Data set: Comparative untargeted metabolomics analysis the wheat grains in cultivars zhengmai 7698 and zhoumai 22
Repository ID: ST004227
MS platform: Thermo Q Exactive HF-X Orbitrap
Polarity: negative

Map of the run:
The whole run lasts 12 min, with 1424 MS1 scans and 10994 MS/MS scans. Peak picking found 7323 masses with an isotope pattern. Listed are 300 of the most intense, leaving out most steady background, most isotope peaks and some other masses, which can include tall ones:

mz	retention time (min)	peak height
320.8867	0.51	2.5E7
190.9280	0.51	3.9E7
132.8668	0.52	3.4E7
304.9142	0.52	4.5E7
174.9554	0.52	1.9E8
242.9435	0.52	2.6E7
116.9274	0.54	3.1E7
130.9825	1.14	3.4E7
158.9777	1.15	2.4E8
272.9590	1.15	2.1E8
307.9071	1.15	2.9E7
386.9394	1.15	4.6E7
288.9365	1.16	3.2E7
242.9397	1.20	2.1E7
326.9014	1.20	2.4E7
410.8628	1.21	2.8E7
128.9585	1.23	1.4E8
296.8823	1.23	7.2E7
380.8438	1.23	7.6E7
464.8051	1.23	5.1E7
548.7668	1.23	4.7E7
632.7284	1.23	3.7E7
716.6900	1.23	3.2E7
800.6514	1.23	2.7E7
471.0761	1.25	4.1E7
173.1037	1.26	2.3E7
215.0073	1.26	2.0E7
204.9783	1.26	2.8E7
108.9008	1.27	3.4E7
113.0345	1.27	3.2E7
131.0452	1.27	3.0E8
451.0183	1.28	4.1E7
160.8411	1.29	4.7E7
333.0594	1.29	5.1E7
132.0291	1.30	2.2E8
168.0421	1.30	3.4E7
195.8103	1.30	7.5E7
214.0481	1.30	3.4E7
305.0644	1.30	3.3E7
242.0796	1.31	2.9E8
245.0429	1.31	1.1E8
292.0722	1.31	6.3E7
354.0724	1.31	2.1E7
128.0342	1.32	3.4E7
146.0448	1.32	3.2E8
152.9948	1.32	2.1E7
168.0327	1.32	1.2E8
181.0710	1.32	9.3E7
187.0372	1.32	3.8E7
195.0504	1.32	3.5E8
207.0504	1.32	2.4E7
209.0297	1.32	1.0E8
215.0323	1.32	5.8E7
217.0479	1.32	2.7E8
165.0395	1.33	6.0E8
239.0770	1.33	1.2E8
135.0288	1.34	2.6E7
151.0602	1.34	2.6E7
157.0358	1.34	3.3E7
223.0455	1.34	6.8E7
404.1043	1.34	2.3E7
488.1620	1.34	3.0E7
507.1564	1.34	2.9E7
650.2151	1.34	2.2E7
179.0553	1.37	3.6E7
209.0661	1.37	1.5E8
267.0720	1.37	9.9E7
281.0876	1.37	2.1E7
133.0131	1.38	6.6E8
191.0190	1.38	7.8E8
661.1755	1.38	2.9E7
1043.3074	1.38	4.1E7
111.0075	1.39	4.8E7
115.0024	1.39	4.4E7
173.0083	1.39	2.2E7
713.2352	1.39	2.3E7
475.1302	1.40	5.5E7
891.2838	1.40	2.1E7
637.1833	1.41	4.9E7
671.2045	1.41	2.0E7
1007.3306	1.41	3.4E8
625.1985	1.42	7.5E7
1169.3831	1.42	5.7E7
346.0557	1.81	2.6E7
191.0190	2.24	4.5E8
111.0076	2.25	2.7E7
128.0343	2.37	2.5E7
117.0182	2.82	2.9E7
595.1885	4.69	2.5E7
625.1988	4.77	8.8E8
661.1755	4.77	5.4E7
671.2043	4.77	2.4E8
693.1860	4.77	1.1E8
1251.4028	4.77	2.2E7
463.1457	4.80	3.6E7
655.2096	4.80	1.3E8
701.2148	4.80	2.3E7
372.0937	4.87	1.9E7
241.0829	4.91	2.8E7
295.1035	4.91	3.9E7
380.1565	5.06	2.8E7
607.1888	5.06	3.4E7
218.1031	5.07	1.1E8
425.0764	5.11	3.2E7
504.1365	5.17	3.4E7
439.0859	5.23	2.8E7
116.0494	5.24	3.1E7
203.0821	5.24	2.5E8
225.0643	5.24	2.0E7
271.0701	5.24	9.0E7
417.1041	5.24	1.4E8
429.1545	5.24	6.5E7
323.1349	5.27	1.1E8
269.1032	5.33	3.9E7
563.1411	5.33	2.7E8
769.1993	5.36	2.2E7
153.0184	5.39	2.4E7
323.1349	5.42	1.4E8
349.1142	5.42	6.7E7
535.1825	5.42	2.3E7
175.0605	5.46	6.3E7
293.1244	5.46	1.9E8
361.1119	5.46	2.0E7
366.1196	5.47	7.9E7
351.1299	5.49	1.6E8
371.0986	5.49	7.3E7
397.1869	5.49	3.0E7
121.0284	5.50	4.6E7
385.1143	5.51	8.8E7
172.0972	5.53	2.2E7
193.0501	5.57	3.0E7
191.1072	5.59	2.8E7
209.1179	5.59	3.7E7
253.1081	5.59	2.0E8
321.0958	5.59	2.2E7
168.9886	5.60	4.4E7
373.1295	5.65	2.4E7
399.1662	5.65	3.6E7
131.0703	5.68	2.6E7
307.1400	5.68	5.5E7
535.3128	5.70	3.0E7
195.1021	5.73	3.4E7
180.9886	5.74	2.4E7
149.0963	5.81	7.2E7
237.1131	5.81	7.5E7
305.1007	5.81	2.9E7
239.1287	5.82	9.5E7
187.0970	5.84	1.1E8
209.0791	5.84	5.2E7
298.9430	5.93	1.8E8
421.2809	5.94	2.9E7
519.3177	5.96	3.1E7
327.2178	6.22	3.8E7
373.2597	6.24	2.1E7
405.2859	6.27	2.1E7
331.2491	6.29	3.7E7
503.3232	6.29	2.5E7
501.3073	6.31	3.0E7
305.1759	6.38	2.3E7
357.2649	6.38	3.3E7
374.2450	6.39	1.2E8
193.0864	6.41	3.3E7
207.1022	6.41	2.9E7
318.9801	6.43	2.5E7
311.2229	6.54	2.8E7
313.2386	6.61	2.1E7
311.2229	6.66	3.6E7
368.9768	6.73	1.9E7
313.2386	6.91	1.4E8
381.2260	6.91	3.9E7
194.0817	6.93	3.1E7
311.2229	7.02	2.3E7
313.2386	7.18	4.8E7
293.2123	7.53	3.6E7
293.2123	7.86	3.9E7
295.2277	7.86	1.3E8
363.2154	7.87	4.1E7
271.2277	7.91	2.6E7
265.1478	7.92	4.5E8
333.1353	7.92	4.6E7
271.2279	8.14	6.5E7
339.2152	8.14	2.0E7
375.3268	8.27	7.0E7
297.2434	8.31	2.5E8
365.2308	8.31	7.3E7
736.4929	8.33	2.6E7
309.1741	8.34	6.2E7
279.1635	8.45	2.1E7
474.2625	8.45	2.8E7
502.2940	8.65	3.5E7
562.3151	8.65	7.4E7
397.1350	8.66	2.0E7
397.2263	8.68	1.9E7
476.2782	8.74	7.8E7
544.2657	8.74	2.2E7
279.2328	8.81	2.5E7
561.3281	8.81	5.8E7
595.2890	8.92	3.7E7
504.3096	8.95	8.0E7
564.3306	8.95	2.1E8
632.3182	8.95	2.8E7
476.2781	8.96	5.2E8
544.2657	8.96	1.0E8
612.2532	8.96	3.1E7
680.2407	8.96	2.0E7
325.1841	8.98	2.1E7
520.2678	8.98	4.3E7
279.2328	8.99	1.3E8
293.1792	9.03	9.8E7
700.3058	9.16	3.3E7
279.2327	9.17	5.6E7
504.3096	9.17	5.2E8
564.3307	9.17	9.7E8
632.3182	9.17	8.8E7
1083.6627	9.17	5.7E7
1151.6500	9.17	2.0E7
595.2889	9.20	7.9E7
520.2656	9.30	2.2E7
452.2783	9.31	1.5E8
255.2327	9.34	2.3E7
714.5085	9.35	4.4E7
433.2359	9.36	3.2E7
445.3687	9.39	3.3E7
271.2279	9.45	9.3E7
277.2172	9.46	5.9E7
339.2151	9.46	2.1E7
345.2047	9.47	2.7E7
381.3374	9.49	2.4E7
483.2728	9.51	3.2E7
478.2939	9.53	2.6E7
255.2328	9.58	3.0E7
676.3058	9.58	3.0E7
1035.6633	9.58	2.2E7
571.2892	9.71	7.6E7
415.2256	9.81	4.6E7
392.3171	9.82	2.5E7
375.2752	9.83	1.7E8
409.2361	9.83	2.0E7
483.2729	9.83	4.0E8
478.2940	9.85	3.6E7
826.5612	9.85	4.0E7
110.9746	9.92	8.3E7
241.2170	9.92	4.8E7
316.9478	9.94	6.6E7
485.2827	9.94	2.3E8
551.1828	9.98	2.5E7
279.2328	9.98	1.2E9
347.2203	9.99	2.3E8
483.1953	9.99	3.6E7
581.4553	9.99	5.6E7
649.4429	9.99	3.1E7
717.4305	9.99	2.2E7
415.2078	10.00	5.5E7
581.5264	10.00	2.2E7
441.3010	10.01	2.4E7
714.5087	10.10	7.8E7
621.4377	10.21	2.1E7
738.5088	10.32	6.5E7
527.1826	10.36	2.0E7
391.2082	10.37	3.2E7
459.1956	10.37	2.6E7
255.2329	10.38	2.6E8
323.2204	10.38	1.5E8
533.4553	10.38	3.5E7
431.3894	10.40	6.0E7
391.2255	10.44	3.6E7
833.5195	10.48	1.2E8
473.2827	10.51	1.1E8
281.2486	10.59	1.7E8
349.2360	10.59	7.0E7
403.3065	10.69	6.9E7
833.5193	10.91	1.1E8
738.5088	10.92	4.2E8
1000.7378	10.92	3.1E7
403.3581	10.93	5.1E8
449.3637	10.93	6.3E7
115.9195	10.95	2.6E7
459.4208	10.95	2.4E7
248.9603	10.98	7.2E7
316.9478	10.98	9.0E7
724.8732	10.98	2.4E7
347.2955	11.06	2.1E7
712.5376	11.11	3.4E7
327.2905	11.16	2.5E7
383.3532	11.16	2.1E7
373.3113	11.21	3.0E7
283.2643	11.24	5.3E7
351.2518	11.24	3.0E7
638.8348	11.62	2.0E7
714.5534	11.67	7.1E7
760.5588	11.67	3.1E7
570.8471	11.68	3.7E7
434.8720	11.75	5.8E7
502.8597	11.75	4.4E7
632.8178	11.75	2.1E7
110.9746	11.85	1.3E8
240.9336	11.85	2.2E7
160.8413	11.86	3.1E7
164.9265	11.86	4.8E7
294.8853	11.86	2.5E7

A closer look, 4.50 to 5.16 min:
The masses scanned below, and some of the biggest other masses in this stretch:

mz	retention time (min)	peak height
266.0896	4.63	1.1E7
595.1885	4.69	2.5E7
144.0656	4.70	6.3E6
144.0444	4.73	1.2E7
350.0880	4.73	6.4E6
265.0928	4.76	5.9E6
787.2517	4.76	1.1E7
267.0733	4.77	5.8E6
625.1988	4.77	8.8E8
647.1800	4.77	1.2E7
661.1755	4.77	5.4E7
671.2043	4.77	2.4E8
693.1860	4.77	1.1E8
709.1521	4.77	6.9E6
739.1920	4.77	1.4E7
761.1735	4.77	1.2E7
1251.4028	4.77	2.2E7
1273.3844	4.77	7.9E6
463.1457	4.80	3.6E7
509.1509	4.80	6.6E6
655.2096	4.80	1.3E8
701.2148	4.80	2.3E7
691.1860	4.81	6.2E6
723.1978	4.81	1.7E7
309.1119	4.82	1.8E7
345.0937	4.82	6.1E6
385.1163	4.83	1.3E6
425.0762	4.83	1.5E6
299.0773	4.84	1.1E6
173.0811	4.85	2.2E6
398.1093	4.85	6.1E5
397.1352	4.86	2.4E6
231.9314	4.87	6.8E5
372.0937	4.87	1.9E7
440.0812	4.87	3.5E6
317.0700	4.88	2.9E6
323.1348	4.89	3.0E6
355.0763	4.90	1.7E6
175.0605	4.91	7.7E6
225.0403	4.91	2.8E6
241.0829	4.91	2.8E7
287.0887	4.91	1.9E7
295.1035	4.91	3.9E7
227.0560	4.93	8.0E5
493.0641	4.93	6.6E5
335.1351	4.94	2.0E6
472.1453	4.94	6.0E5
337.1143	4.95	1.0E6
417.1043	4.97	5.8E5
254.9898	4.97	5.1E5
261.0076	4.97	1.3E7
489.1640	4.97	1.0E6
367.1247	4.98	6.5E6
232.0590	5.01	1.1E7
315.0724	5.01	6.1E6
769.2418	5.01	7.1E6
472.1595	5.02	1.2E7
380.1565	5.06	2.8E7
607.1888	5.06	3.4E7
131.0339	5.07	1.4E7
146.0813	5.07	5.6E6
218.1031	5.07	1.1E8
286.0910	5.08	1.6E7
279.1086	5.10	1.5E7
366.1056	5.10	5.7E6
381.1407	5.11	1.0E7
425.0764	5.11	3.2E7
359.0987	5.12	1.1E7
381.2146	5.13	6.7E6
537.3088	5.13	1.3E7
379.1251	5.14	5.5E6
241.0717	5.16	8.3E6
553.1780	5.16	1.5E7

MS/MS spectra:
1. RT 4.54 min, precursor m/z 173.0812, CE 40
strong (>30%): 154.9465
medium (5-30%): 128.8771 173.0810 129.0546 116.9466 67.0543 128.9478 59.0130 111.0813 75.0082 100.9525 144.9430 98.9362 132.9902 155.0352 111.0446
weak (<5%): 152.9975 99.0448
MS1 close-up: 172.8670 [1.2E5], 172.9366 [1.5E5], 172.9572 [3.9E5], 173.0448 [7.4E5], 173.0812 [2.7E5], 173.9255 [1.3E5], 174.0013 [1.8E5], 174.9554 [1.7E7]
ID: Unassigned. The spectrum may be mixed.

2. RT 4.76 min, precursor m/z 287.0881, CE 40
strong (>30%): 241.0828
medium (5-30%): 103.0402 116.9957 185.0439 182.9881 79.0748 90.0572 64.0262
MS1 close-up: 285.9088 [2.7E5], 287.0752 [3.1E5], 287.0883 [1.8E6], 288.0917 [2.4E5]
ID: Tentative composition C11H15N2O7-.

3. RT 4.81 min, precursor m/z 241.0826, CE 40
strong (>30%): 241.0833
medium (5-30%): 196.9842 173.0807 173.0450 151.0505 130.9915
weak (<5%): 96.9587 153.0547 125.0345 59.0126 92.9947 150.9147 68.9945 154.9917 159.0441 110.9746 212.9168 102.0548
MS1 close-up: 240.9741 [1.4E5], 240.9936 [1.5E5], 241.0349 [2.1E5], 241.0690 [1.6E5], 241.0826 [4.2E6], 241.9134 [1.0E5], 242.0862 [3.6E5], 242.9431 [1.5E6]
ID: Elutes with scan 2, and together they fit one molecule, C10H14N2O5, as [M+HCOO]- there and [M-H]- here. Without that clue: Unassigned.

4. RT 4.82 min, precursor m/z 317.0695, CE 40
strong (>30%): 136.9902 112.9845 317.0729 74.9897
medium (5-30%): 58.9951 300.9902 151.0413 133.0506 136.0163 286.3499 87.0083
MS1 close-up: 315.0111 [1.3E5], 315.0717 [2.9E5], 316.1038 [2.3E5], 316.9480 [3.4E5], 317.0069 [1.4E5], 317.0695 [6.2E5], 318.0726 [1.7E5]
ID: Tentative composition C13H15O9-. The selected precursor is its M+2 isotope peak.

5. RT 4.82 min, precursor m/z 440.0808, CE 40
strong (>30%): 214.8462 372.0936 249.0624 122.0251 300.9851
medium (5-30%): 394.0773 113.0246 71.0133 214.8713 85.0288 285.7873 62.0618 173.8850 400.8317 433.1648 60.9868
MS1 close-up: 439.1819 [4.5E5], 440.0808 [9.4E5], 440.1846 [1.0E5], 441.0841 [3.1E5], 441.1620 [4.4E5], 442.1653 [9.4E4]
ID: Tentative composition C16H19NNaO12-. This ion alone may not settle the call.

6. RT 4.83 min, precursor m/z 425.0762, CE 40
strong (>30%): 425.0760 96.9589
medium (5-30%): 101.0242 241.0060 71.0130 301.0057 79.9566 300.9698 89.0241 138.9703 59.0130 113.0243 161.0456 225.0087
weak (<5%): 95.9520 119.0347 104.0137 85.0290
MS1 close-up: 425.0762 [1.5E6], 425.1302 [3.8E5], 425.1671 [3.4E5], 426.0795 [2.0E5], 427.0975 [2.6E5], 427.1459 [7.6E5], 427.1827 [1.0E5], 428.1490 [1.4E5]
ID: Unassigned.

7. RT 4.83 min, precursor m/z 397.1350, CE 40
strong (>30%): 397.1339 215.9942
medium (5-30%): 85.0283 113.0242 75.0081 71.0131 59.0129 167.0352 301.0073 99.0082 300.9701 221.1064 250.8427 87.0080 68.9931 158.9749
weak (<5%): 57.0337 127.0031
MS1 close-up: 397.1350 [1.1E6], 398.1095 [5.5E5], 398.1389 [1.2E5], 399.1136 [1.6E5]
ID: Tentative composition C15H25O12-. Estimated probability 0.72.
Assigned peaks:
57.0337 = C3H5O-
59.0129 = C2H3O2-
71.0131 = C3H3O2-
75.0081 = C2H3O3-
85.0283 = C4H5O2-
87.0080 = C3H3O3-
99.0082 = C4H3O3-
113.0242 = C5H5O3-
127.0031 = C5H3O4-
397.1339 = C15H25O12- (precursor)

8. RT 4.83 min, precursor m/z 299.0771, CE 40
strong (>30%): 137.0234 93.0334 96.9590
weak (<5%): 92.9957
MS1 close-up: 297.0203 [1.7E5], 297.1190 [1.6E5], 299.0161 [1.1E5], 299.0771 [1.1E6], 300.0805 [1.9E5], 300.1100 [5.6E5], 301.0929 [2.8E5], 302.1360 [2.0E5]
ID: C13H15O8-; most likely C13H16O8 as [M-H]-. No structure assigned. Estimated probability 0.77.
Assigned peaks:
93.0334 = C6H5O-
137.0234 = C7H5O3-

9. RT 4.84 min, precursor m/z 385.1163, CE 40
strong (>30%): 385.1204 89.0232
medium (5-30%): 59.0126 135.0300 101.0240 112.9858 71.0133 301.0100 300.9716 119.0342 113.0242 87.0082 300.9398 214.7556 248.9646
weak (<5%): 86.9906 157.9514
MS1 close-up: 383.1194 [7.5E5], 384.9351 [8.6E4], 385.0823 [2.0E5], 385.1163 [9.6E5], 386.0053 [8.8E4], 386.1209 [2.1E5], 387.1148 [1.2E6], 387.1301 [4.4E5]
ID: C14H23O12-; most likely C14H24O12 as [M-H]-. No structure assigned. The selected precursor is its M+2 isotope peak. Estimated probability 0.74.

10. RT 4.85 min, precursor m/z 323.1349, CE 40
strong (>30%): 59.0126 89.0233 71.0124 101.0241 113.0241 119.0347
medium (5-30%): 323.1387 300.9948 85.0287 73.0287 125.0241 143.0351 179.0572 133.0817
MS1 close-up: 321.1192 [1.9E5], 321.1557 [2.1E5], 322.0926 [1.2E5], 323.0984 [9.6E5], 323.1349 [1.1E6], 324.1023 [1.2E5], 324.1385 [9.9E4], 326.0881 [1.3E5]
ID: Composition C13H23O9-; not identified further. Estimated probability 1.00.
Assigned peaks:
59.0126 = C2H3O2-
71.0124 = C3H3O2-
73.0287 = C3H5O2-
85.0287 = C4H5O2-
89.0233 = C3H5O3-
101.0241 = C4H5O3-
113.0241 = C5H5O3-
119.0347 = C4H7O4-
125.0241 = C6H5O3-

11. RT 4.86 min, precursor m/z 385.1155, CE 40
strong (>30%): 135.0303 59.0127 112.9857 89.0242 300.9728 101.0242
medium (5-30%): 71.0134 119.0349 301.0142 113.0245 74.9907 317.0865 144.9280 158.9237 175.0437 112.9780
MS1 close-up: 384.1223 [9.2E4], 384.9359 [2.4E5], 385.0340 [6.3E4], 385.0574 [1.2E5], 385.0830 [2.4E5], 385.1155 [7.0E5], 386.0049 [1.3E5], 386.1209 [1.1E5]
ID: No annotation.

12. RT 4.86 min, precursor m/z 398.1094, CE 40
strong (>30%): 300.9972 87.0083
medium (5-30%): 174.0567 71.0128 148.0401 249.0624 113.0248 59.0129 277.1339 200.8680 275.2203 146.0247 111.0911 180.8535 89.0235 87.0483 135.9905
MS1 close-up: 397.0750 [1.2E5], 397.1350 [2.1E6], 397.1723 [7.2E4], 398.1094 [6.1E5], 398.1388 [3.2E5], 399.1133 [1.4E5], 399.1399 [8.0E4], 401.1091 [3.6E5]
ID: No confident match or formula.

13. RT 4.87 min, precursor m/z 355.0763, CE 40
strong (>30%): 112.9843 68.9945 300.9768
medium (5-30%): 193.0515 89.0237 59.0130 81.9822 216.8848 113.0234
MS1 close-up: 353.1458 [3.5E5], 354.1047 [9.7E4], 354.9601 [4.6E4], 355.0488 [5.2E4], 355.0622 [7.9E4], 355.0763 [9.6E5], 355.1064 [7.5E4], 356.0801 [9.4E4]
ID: Comes out with scan 2, and the two masses fit one molecule, C10H14N2O5, as [M+HCOO]- there and [M+HCOO+HCOONa]- here. Without that clue: Composition C12H14F3N2O7-; not identified further. This ion alone may not settle the call. Estimated probability 0.91.
Assigned peaks:
59.0130 = C2H3O2-
68.9945 = CF3-
89.0237 = C3H5O3-
112.9843 = C2F3O2-
113.0234 = C5H5O3-

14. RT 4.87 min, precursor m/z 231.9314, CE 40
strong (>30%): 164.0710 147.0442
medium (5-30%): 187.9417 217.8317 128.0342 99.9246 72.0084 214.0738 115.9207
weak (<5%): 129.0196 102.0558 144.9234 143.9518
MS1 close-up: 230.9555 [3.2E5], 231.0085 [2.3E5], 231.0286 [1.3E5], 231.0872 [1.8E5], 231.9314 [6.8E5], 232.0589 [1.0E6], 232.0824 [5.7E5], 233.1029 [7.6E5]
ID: Reads as inorganic or metal-containing ion. This scan alone may not settle the call. Estimated probability 0.78. The spectrum may be mixed.

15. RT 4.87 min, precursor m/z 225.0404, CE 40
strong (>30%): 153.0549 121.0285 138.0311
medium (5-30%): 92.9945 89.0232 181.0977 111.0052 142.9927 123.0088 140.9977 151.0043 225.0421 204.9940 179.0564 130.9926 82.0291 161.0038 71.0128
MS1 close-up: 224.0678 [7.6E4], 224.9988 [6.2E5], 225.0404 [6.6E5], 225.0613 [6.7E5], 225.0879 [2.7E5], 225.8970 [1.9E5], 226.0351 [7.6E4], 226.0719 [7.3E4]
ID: Composition C10H9O6-; not identified further. Estimated probability 0.99.
Assigned peaks:
71.0128 = C3H3O2-
89.0232 = C3H5O3-
121.0285 = C7H5O2-
138.0311 = C7H6O3-•
153.0549 = C8H9O3-

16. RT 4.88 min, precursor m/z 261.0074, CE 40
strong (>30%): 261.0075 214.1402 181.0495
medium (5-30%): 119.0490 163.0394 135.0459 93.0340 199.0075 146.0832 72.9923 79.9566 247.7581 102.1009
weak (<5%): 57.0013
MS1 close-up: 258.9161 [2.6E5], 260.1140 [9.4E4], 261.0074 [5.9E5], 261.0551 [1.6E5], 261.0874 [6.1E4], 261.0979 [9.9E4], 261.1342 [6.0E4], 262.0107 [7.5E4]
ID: Mass differences fit SO3 to 181.0495.

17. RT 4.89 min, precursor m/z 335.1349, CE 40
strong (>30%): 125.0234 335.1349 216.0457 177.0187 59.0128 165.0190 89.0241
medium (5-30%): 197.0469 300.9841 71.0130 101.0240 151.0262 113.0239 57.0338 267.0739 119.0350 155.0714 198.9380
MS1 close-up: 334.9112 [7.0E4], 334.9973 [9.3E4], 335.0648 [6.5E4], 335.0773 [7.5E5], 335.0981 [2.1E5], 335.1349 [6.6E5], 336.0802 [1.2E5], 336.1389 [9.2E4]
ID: Not annotated. The spectrum may be mixed.

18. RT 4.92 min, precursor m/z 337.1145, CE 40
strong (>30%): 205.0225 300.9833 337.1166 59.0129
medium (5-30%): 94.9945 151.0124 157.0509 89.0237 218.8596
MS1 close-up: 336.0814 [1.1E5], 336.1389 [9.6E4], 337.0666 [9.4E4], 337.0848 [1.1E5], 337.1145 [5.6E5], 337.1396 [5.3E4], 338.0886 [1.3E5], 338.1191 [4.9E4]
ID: Mass differences fit C6H12O6 to 157.0509.

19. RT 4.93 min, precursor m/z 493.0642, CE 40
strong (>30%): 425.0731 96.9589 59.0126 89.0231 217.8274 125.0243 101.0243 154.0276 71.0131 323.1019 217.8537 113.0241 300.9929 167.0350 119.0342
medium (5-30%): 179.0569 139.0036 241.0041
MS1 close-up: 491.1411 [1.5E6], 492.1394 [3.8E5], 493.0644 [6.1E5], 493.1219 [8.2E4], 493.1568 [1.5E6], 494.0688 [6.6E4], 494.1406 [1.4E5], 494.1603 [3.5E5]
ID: Tentative composition C16H22NaO14S-. This ion alone may not settle the call. Estimated probability 0.57. The spectrum may be mixed.
Assigned peaks:
59.0126 = C2H3O2-
71.0131 = C3H3O2-
89.0231 = C3H5O3-
96.9589 = HO4S-
101.0243 = C4H5O3-
113.0241 = C5H5O3-
119.0342 = C4H7O4-
125.0243 = C6H5O3-
425.0731 = C15H21O12S-

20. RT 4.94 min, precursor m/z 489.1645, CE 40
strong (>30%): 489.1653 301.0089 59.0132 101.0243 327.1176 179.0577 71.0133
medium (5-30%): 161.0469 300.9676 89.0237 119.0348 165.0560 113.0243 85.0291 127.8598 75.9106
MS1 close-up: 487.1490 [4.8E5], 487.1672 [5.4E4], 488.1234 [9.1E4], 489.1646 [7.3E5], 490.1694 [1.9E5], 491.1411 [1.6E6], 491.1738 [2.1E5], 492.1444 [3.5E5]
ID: Unassigned.

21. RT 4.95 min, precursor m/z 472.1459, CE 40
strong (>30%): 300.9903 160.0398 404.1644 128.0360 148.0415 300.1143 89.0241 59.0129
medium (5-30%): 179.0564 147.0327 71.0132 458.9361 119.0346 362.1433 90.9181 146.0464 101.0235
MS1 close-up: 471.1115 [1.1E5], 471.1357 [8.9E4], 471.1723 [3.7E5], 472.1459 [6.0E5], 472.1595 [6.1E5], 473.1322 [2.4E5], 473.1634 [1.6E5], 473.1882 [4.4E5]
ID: No confident match or formula. The spectrum may be mixed.

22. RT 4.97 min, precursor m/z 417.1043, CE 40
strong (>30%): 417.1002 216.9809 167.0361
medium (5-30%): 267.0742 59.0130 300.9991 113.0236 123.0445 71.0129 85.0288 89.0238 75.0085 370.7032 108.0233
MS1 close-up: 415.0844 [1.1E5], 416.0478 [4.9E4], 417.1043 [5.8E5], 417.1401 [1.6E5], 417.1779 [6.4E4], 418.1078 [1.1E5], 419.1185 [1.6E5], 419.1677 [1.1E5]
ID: Tentative composition C17H21O12-.

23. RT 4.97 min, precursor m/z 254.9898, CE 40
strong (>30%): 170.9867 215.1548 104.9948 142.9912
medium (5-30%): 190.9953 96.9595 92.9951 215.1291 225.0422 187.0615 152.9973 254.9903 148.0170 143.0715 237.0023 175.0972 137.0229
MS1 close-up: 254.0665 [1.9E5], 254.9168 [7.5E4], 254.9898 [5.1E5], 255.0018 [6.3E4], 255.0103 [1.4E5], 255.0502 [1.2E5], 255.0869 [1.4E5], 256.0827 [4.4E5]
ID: Tentative composition C6H2F7O3-. This scan alone may not settle the call. Estimated probability 0.84. The spectrum may be mixed.
Assigned peaks:
92.9951 = C3F3-
104.9948 = C4F3-
142.9912 = C4F5-
152.9973 = C2H2F5O2-
254.9903 = C6H2F7O3- (precursor)

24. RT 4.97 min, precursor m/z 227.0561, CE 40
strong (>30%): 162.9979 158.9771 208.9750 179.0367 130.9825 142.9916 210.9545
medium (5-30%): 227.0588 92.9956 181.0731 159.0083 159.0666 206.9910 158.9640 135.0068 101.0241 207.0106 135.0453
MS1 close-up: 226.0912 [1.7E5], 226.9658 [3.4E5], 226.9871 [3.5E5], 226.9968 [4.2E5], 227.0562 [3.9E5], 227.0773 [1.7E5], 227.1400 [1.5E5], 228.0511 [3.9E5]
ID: No confident match or formula. The spectrum may be mixed.

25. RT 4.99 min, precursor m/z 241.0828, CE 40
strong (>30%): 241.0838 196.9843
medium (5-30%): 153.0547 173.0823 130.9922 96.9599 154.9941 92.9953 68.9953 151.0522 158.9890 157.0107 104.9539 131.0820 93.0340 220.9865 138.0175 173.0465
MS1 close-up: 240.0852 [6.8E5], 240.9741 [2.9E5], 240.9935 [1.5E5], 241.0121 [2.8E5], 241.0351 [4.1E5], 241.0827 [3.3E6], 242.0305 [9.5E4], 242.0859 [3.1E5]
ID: This mass peaks at the same time as that of scan 2, and together they fit one molecule, C10H14N2O5, as [M+HCOO]- there and [M-H]- here. Going by this scan only: Not annotated.

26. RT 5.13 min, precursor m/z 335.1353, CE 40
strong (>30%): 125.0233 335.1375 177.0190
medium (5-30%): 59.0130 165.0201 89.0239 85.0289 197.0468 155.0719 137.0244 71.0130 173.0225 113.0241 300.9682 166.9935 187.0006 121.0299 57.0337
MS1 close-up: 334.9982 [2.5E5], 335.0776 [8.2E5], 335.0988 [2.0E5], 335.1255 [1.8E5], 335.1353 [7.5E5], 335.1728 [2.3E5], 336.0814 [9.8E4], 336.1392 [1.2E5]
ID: Not annotated. The spectrum may be mixed.

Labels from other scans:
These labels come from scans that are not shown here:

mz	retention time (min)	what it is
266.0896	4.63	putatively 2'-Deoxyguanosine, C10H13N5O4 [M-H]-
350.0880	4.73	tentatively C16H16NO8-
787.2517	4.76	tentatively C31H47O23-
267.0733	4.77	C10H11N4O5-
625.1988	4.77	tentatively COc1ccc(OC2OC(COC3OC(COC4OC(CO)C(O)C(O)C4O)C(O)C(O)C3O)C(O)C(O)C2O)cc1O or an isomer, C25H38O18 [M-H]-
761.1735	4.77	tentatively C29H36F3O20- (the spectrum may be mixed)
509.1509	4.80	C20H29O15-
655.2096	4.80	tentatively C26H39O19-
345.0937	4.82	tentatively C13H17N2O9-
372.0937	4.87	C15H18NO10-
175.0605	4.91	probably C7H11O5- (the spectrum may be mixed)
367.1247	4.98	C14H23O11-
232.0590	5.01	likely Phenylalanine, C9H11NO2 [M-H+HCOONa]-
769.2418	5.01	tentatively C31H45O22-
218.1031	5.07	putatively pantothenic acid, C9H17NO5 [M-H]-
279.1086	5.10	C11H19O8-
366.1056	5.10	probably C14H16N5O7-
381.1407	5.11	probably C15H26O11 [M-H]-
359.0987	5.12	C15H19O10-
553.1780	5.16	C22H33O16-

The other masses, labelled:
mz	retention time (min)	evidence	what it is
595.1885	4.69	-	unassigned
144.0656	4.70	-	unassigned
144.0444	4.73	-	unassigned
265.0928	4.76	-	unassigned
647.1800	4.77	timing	probably [M+Na-2H]- of the molecule that gives 625.1988 (C25H38O18)
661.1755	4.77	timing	probably [M+Cl]- of the molecule that gives 625.1988 (C25H38O18)
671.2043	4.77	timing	probably [M+HCOO]- of the molecule that gives 625.1988 (C25H38O18)
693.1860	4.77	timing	probably [M-H+HCOONa]- of the molecule that gives 625.1988 (C25H38O18)
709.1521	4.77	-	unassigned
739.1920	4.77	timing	probably [M+CF3COO]- of the molecule that gives 625.1988 (C25H38O18)
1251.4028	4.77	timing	probably [2M-H]- of the molecule that gives 625.1988 (C25H38O18)
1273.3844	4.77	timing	probably [2M+Na-2H]- of the molecule that gives 625.1988 (C25H38O18)
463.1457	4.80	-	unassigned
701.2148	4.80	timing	probably [M+HCOO]- of the molecule that gives 655.2096 (tentatively C26H40O19)
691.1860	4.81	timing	probably [M+Cl]- of the molecule that gives 655.2096 (tentatively C26H40O19)
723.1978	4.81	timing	probably [M-H+HCOONa]- of the molecule that gives 655.2096 (tentatively C26H40O19)
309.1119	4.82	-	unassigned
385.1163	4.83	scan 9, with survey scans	probably an isotope peak of 383.1192
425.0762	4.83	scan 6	unassigned
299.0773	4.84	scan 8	probably C13H16O8 [M-H]-
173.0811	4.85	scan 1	unassigned
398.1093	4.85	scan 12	unassigned
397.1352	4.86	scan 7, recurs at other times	tentatively C15H25O12- (perhaps background, or a peak's tail)
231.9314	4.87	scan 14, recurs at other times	probably an inorganic or metal-containing ion (perhaps background, or a peak's tail)
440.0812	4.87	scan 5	tentatively C16H19NNaO12-
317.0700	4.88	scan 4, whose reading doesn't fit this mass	unassigned
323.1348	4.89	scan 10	C13H23O9-
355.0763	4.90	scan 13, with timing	probably C12H14F3N2O7-, though it may just be [M+HCOO+HCOONa]- of the molecule that gives 287.0887 (tentatively C10H14N2O5)
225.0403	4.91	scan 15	C10H9O6-
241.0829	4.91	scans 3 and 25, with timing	probably [M-H]- of the molecule that gives 287.0887 (tentatively C10H14N2O5)
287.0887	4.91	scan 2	tentatively C11H15N2O7-, which with 241.0829 fits [M+HCOO]- of C10H14N2O5
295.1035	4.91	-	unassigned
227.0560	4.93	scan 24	unassigned
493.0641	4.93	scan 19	tentatively C16H22NaO14S- (the spectrum may be mixed)
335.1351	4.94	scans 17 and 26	unassigned
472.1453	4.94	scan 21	unassigned
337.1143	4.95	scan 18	unassigned
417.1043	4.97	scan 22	tentatively C17H21O12-
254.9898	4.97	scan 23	tentatively C6H2F7O3- (the spectrum may be mixed)
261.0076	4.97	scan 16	unassigned
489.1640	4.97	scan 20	unassigned
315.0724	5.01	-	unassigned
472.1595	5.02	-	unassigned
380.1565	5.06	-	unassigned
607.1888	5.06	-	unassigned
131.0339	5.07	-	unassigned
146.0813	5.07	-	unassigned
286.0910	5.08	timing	probably [M-H+HCOONa]- of the molecule that gives 218.1031 (putatively pantothenic acid)
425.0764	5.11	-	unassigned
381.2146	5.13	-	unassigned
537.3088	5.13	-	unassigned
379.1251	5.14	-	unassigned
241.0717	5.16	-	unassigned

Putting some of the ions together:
- At 4.77 min, 8 masses probably come from one molecule, tentatively COc1ccc(OC2OC(COC3OC(COC4OC(CO)C(O)C(O)C4O)C(O)C(O)C3O)C(O)C(O)C2O)cc1O or an isomer (C25H38O18): 625.1988 [M-H]-, 671.2043 [M+HCOO]-, 661.1755 [M+Cl]-, 647.1800 [M+Na-2H]-, 693.1860 [M-H+HCOONa]-, 739.1920 [M+CF3COO]-, 1251.4028 [2M-H]- and 1273.3844 [2M+Na-2H]-.
- At 4.80 min, 4 masses probably come from one molecule, C26H40O19: 655.2096 [M-H]-, 701.2148 [M+HCOO]-, 691.1860 [M+Cl]- and 723.1978 [M-H+HCOONa]-.
- At 4.91 min, 2 masses probably come from one molecule, C10H14N2O5: 287.0887 [M+HCOO]- and 241.0829 [M-H]-.
- At 5.07 min, 2 masses probably come from one molecule, putatively pantothenic acid (C9H17NO5): 218.1031 [M-H]- and 286.0910 [M-H+HCOONa]-.